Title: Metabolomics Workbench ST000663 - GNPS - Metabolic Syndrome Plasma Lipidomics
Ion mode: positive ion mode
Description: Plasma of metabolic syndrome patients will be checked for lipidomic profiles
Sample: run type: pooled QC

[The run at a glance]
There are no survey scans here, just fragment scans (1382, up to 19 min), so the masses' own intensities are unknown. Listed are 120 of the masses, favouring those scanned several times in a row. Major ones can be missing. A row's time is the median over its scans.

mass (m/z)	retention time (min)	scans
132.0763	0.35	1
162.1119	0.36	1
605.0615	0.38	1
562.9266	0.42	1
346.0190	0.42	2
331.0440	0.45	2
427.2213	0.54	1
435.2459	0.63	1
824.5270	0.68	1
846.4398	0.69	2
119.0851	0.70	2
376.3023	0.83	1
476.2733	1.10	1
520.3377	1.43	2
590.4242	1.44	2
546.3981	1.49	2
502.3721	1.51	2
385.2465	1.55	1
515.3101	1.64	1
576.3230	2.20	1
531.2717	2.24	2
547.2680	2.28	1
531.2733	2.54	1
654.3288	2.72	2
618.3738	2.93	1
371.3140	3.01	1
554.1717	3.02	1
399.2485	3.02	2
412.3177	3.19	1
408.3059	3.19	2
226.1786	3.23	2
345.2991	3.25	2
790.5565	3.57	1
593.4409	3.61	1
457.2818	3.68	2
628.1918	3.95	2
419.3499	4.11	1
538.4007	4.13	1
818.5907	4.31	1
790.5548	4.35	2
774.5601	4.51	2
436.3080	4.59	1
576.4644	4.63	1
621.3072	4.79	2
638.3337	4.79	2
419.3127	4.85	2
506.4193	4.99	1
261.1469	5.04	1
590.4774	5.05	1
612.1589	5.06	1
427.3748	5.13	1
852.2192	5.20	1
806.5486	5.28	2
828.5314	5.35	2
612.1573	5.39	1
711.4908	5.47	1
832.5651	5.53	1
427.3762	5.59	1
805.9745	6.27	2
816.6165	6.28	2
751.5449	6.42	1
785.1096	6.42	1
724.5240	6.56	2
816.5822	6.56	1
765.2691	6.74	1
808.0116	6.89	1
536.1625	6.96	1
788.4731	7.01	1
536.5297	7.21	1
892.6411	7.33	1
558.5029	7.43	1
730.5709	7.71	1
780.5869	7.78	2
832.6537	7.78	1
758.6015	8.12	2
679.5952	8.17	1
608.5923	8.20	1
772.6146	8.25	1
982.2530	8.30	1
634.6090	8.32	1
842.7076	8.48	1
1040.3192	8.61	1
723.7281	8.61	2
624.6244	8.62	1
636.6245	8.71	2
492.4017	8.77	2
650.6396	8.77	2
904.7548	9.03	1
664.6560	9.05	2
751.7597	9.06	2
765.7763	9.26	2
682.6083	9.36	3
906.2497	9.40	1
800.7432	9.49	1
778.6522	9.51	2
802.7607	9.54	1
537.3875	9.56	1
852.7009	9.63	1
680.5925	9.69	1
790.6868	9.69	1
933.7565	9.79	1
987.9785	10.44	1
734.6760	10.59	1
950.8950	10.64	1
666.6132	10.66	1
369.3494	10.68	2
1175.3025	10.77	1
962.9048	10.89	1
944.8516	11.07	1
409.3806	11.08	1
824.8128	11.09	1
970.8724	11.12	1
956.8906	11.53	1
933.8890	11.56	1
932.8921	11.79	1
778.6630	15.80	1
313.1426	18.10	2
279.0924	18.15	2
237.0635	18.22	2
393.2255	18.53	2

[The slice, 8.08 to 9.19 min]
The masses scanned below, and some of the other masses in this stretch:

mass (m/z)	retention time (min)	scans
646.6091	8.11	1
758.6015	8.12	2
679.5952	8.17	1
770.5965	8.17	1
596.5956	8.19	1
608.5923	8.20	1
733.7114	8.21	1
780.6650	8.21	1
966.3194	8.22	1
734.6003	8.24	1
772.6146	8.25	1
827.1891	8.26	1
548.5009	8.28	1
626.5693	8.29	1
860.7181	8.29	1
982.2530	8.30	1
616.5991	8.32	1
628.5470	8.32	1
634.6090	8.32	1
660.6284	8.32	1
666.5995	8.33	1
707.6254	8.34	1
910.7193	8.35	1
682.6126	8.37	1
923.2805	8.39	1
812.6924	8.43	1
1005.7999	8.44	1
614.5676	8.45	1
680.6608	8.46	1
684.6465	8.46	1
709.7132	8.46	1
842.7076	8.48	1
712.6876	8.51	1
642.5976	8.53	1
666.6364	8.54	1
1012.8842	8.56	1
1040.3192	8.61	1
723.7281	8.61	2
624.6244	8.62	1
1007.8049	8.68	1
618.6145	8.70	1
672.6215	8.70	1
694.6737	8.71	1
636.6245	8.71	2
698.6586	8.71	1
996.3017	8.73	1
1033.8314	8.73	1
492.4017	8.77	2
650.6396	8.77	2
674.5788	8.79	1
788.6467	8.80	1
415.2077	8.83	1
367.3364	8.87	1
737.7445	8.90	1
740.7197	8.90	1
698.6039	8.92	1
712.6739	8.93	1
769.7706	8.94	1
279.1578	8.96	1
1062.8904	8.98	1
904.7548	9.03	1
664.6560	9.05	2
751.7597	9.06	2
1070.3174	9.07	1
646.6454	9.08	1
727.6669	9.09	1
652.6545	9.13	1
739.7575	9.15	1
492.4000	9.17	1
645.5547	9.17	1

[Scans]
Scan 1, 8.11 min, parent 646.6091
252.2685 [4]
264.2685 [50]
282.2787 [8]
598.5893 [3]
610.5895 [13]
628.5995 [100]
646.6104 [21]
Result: Fragments are those of a ceramide. Mass fits Cer 18:1;O2/24:2, C42H79NO3, as [M+H]+.
Fragment ions: 252.2685: C17H34N+; 264.2685: C18H34N+; 282.2787: C18H36NO+; 610.5895: C42H76NO+ (loss of 2 H2O); 628.5995: C42H78NO2+ (loss of H2O); 646.6104: precursor

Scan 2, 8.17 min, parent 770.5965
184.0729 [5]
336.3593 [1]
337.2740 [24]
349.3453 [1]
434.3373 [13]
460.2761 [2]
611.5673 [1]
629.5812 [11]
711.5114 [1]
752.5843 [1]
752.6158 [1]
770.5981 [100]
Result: Composition C44H85NO7P+; not identified further. Confidence 0.92.
Fragment ions: 184.0729: C5H15NO4P+; 337.2740: C21H37O3+; 349.3453: C24H45O+; 434.3373: C23H49NO4P+; 770.5981: precursor

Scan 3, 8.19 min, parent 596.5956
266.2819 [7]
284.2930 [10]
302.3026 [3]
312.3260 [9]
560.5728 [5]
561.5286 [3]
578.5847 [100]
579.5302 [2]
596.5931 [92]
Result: C38H77NO3, seen as [M+H]+: Cer 38:0;O2.
Fragment ions: 266.2819: C18H36N+; 284.2930: C18H38NO+; 312.3260: C20H42NO+; 560.5728: C38H74NO+ (loss of 2 H2O); 578.5847: C38H76NO2+ (loss of H2O); 596.5931: precursor

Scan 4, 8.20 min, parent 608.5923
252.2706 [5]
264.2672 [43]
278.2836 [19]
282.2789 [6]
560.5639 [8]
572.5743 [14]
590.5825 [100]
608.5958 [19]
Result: ceramide; Cer 39:1;O2; C39H77NO3; [M+H]+.
Fragment ions: 264.2672: C18H34N+; 278.2836: C19H36N+; 282.2789: C18H36NO+; 572.5743: C39H74NO+ (loss of 2 H2O); 590.5825: C39H76NO2+ (loss of H2O); 608.5958: precursor

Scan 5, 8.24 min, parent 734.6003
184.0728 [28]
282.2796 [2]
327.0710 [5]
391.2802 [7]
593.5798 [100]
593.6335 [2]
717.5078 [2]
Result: Composition C41H85NO7P+; not identified further. Confidence 1.00.
Fragment ions: 184.0728: C5H15NO4P+

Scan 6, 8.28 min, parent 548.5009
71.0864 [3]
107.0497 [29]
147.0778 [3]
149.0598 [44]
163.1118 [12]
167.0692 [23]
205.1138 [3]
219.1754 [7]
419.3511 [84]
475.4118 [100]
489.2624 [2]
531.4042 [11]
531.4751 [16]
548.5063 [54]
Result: Composition C35H66NO3+; not identified further. Confidence 1.00.
Fragment ions: 107.0497: C7H7O+; 149.0598: C9H9O2+; 163.1118: C11H15O+; 167.0692: C9H11O3+; 219.1754: C15H23O+; 419.3511: C27H47O3+; 475.4118: C31H55O3+ (loss of C4H11N); 531.4751: C35H63O3+ (loss of NH3); 548.5063: precursor

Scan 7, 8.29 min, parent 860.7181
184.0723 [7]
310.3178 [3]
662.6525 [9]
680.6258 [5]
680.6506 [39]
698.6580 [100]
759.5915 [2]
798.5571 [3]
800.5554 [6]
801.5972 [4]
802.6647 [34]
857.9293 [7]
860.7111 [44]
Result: Likely formula C49H97NO10 ([M+H]+, ion C49H98NO10+). Confidence 1.00. Class: Sphingolipids.
Fragment ions: 680.6506: C43H86NO4+; 860.7111: precursor

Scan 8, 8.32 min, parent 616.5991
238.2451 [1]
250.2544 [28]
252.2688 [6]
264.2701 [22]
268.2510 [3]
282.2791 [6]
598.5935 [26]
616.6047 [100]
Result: Composition C41H78NO2+; not identified further. Confidence 0.99.
Fragment ions: 250.2544: C17H32N+; 252.2688: C17H34N+; 264.2701: C18H34N+; 282.2791: C18H36NO+; 598.5935: C41H76NO+ (loss of H2O); 616.6047: precursor

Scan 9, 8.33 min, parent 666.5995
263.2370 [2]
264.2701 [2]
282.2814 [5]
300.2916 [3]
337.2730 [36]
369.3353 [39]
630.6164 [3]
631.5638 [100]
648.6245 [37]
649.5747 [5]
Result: diacylglycerol; DG 18:2_20:0; C41H76O5; [M+NH4]+.
Fragment ions: 282.2814: C18H36NO+; 337.2730: C21H37O3+; 369.3353: C23H45O3+; 631.5638: C41H75O4+ (loss of H2O + NH3); 649.5747: C41H77O5+ (loss of NH3)

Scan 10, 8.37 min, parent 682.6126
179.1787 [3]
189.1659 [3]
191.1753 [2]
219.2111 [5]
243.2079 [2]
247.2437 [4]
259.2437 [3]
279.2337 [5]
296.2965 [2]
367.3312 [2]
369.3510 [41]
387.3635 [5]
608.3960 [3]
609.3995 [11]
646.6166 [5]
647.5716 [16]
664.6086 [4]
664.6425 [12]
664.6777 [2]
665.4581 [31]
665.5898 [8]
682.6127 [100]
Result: Likely the lipid CE 18:2;O (C45H76O3, [M+NH4]+). Confidence 0.76.
Fragment ions: 179.1787: C13H23+; 219.2111: C16H27+; 247.2437: C18H31+; 259.2437: C19H31+; 279.2337: C18H31O2+; 296.2965: C19H38NO+; 369.3510: C27H45+; 387.3635: C27H47O+; 647.5716: C45H75O2+ (loss of H2O + NH3); 665.5898: C45H77O3+ (loss of NH3); 682.6127: precursor

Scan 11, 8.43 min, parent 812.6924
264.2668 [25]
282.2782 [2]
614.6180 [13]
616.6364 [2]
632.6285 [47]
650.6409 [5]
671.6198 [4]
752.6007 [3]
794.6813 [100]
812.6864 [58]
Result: Level 3: C48H93NO8 | [M+H]+ | HexCer 18:1;O2/24:0 or isomer.
Fragment ions: 264.2668: C18H34N+; 282.2782: C18H36NO+; 616.6364: C42H82NO+; 632.6285: C42H82NO2+; 794.6813: C48H92NO7+ (loss of H2O)

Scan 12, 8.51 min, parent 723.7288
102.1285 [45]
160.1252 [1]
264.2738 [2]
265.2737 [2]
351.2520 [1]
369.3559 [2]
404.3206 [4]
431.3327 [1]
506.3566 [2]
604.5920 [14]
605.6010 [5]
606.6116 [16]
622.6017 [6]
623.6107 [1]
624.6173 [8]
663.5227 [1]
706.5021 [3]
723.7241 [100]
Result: Candidate ion formulas, none certain: C46H95N2O3+ 0.18. Small ions: 102.1285 C6H16N+.

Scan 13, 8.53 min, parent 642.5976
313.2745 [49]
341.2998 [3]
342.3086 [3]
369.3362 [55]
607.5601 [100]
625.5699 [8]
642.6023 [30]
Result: The fragments point to diacylglycerol: DG 16:0_20:0, C39H76O5, [M+NH4]+.
Fragment ions: 313.2745: C19H37O3+; 369.3362: C23H45O3+; 642.6023: precursor

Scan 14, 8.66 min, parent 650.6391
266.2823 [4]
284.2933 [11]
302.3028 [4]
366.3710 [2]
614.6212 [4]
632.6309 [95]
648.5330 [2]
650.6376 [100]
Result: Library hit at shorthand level: Cer 42:1;O2 | C42H83NO3 | [M+H]+. Sum composition; the individual chains are not resolved.
Fragment ions: 266.2823: C18H36N+; 284.2933: C18H38NO+; 302.3028: C18H40NO2+; 366.3710: C24H48NO+; 614.6212: C42H80NO+ (loss of 2 H2O); 632.6309: C42H82NO2+ (loss of H2O); 650.6376: precursor

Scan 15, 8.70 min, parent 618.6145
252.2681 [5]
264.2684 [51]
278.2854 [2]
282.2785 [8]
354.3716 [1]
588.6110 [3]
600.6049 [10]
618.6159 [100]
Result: Composition C41H80NO2+; not identified further. Confidence 1.00.
Fragment ions: 252.2681: C17H34N+; 264.2684: C18H34N+; 282.2785: C18H36NO+; 588.6110: C40H78NO+ (loss of CH2O); 600.6049: C41H78NO+ (loss of H2O); 618.6159: precursor

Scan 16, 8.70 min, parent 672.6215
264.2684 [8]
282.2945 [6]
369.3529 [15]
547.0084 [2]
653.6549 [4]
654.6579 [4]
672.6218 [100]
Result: Appears at about the same time as scan 14, and the two masses fit one molecule, C42H83NO3, as [M+H]+ there and [M+Na]+ here. A weak lead: Cer 42:1;O2, C42H83NO3, [M+Na]+. This ion alone may not settle the call. Confidence 0.69.
Fragment ions: 264.2684: C18H34N+; 369.3529: C27H45+; 672.6218: precursor

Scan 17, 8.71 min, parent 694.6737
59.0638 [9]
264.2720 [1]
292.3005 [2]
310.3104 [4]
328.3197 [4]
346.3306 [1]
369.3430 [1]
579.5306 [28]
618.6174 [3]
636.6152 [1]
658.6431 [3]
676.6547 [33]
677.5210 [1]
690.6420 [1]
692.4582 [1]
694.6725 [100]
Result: Likely formula C44H87NO4 ([M+H]+, ion C44H88NO4+). Confidence 0.96. Class: Sphingolipids.
Fragment ions: 292.3005: C20H38N+; 310.3104: C20H40NO+; 328.3197: C20H42NO2+; 579.5306: C37H71O4+; 618.6174: C41H80NO2+ (loss of C3H8O2); 676.6547: C44H86NO3+ (loss of H2O); 694.6725: precursor

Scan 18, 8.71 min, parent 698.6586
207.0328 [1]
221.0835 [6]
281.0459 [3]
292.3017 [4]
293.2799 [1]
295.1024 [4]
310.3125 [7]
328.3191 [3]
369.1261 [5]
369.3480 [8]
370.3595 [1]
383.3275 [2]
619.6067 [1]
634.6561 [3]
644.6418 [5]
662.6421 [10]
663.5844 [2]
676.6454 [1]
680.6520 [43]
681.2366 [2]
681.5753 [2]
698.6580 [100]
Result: Candidate ion formulas, none certain: C43H88NO5+ 0.43. Precursor loses H2O to 680.6520, 2 H2O to 662.6421.

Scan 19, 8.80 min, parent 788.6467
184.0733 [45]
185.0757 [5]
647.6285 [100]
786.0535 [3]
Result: Composition C45H91NO7P+; not identified further. Confidence 0.99.
Fragment ions: 184.0733: C5H15NO4P+

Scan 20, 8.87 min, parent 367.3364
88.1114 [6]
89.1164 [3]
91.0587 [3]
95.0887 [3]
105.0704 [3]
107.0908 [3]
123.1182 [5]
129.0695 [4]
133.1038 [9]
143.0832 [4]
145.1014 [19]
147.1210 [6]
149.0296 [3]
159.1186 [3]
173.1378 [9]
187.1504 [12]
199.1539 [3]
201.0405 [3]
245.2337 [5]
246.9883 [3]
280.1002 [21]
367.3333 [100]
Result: Small ions: 145.1014 C11H13+, 105.0704 C8H9+, 88.1114 C5H14N+.

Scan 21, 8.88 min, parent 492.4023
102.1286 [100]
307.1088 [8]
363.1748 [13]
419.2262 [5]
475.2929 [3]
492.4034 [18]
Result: Candidate ion formulas, none certain: C30H54NO4+ 0.35. Small ions: 102.1286 C6H16N+.

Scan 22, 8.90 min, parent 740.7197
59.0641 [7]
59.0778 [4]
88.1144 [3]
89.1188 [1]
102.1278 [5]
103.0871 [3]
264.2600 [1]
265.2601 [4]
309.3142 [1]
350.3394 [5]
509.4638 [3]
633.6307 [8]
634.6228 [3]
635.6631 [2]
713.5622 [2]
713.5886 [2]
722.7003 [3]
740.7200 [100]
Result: Small ions: 103.0871 C4H11N2O+, 102.1278 C6H16N+.

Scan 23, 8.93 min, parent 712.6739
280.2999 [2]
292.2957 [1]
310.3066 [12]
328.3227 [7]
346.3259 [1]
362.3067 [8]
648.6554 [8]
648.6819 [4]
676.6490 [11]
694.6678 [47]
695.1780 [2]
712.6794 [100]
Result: Likely formula C44H89NO5 ([M+H]+, ion C44H90NO5+). Confidence 0.93.
Fragment ions: 328.3227: C20H42NO2+; 362.3067: C23H40NO2+; 694.6678: C44H88NO4+ (loss of H2O); 712.6794: precursor

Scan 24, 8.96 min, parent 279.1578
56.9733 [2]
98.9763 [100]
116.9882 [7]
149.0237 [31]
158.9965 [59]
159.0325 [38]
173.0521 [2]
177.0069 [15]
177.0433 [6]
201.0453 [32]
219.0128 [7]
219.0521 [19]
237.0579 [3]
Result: Likely calcium adduct ion: CaC10H27N2O4+. Confidence 0.73.

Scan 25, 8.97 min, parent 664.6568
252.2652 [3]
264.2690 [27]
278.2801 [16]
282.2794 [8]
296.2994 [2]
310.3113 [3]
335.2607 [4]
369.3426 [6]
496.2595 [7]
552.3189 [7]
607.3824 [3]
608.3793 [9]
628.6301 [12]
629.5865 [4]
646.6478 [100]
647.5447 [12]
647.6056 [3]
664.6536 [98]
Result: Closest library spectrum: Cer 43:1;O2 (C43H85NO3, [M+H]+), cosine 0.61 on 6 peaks; too weak to name it. Candidate ion formulas, none certain: C43H86NO3+ 0.90. The first would be C43H85NO3 as [M+H]+. Under C43H86NO3+: assigned ions: 646.6478 C43H84NO2+, 282.2794 C18H36NO+, 264.2690 C18H34N+. Precursor loses H2O to 646.6478.

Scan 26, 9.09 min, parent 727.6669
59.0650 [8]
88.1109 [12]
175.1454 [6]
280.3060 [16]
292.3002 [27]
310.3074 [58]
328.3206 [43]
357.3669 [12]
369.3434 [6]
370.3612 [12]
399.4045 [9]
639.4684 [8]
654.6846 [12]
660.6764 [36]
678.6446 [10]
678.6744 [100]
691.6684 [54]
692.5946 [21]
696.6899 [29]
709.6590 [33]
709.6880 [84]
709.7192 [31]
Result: Precursor loses H2O to 709.6590. Small ions: 88.1109 C5H14N+.

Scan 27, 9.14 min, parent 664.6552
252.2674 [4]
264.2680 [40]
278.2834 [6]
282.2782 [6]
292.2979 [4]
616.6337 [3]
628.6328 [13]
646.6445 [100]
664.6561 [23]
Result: Fragments are those of a ceramide. Mass fits Cer 18:1;O2/25:0, C43H85NO3, as [M+H]+.
Fragment ions: 252.2674: C17H34N+; 264.2680: C18H34N+; 278.2834: C19H36N+; 282.2782: C18H36NO+; 292.2979: C20H38N+; 646.6445: C43H84NO2+ (loss of H2O); 664.6561: precursor

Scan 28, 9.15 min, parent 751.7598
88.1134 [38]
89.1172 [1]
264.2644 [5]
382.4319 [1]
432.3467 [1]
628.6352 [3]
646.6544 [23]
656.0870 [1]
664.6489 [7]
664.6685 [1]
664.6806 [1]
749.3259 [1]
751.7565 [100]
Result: Candidate ion formulas, none certain: C48H99N2O3+ 0.10. Small ions: 88.1134 C5H14N+.

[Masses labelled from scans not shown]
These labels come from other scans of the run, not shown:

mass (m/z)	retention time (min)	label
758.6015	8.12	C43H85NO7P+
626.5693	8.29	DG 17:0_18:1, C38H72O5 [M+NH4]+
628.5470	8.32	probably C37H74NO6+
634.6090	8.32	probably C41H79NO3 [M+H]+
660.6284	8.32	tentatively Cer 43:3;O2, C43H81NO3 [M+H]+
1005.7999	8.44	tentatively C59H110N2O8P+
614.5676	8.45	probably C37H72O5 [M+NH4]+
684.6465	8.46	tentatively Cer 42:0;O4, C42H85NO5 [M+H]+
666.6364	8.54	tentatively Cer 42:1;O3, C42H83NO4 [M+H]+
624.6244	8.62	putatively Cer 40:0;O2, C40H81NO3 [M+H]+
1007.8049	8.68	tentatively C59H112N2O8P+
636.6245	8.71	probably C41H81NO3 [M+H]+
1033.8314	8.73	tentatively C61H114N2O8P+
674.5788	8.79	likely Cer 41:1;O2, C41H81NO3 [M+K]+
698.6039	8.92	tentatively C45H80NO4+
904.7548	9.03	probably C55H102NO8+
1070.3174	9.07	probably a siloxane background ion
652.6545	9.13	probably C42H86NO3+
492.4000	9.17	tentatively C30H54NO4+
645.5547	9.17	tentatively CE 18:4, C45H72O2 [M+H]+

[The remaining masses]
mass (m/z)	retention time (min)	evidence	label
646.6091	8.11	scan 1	Cer 18:1;O2/24:2, C42H79NO3 [M+H]+
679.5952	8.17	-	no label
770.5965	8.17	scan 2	C44H85NO7P+
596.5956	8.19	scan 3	putatively Cer 38:0;O2, C38H77NO3 [M+H]+
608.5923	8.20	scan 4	Cer 39:1;O2, C39H77NO3 [M+H]+
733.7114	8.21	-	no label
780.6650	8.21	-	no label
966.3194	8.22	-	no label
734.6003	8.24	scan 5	C41H85NO7P+
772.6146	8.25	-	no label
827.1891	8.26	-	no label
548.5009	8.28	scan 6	C35H66NO3+
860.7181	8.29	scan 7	probably C49H97NO10 [M+H]+
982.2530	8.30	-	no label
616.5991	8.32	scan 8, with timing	probably [M+H-H2O]+ of the molecule that gives 634.6090 (C41H79NO3)
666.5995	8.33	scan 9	DG 18:2_20:0, C41H76O5 [M+NH4]+
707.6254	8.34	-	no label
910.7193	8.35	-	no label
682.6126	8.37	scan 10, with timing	likely CE 18:2;O, C45H76O3 [M+NH4]+, though it may just be [M+Na]+ of the molecule that gives 660.6284 (tentatively Cer 43:3;O2)
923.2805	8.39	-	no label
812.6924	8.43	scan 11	tentatively HexCer 18:1;O2/24:0 or an isomer, C48H93NO8 [M+H]+
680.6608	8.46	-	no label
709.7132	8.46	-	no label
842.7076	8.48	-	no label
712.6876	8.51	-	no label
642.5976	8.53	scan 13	DG 16:0_20:0, C39H76O5 [M+NH4]+
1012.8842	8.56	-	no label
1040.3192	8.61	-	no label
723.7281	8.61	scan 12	no label
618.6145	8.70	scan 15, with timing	probably [M+H-H2O]+ of the molecule that gives 636.6245 (C41H81NO3)
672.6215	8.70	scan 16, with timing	probably [M+Na]+ of the molecule that gives 650.6396 (putatively Cer 42:1;O2)
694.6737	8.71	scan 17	probably C44H87NO4 [M+H]+
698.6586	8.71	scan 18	no label
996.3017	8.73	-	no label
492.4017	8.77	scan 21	no label
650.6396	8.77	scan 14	putatively Cer 42:1;O2, C42H83NO3 [M+H]+
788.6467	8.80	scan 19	C45H91NO7P+
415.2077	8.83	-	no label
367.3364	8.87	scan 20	no label
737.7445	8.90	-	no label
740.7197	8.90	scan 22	no label
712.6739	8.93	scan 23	probably C44H89NO5 [M+H]+
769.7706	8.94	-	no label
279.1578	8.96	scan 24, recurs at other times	probably a calcium adduct ion (perhaps background, or a peak's tail)
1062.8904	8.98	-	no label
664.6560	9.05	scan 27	Cer 18:1;O2/25:0, C43H85NO3 [M+H]+
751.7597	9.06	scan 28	no label
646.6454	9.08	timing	probably [M+H-H2O]+ of the molecule that gives 664.6560 (Cer 18:1;O2/25:0)
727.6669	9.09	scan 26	no label
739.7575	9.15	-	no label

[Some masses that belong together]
- At 8.32 min, 2 masses probably come from one molecule, C41H79NO3: 634.6090 [M+H]+ and 616.5991 [M+H-H2O]+.
- At 8.71 min, 2 masses probably come from one molecule, C41H81NO3: 636.6245 [M+H]+ and 618.6145 [M+H-H2O]+.
- At 8.77 min, 2 masses probably come from one molecule, putatively Cer 42:1;O2 (C42H83NO3): 650.6396 [M+H]+ and 672.6215 [M+Na]+.
- At 9.05 min, 2 masses probably come from one molecule, Cer 18:1;O2/25:0 (C43H85NO3): 664.6560 [M+H]+ and 646.6454 [M+H-H2O]+.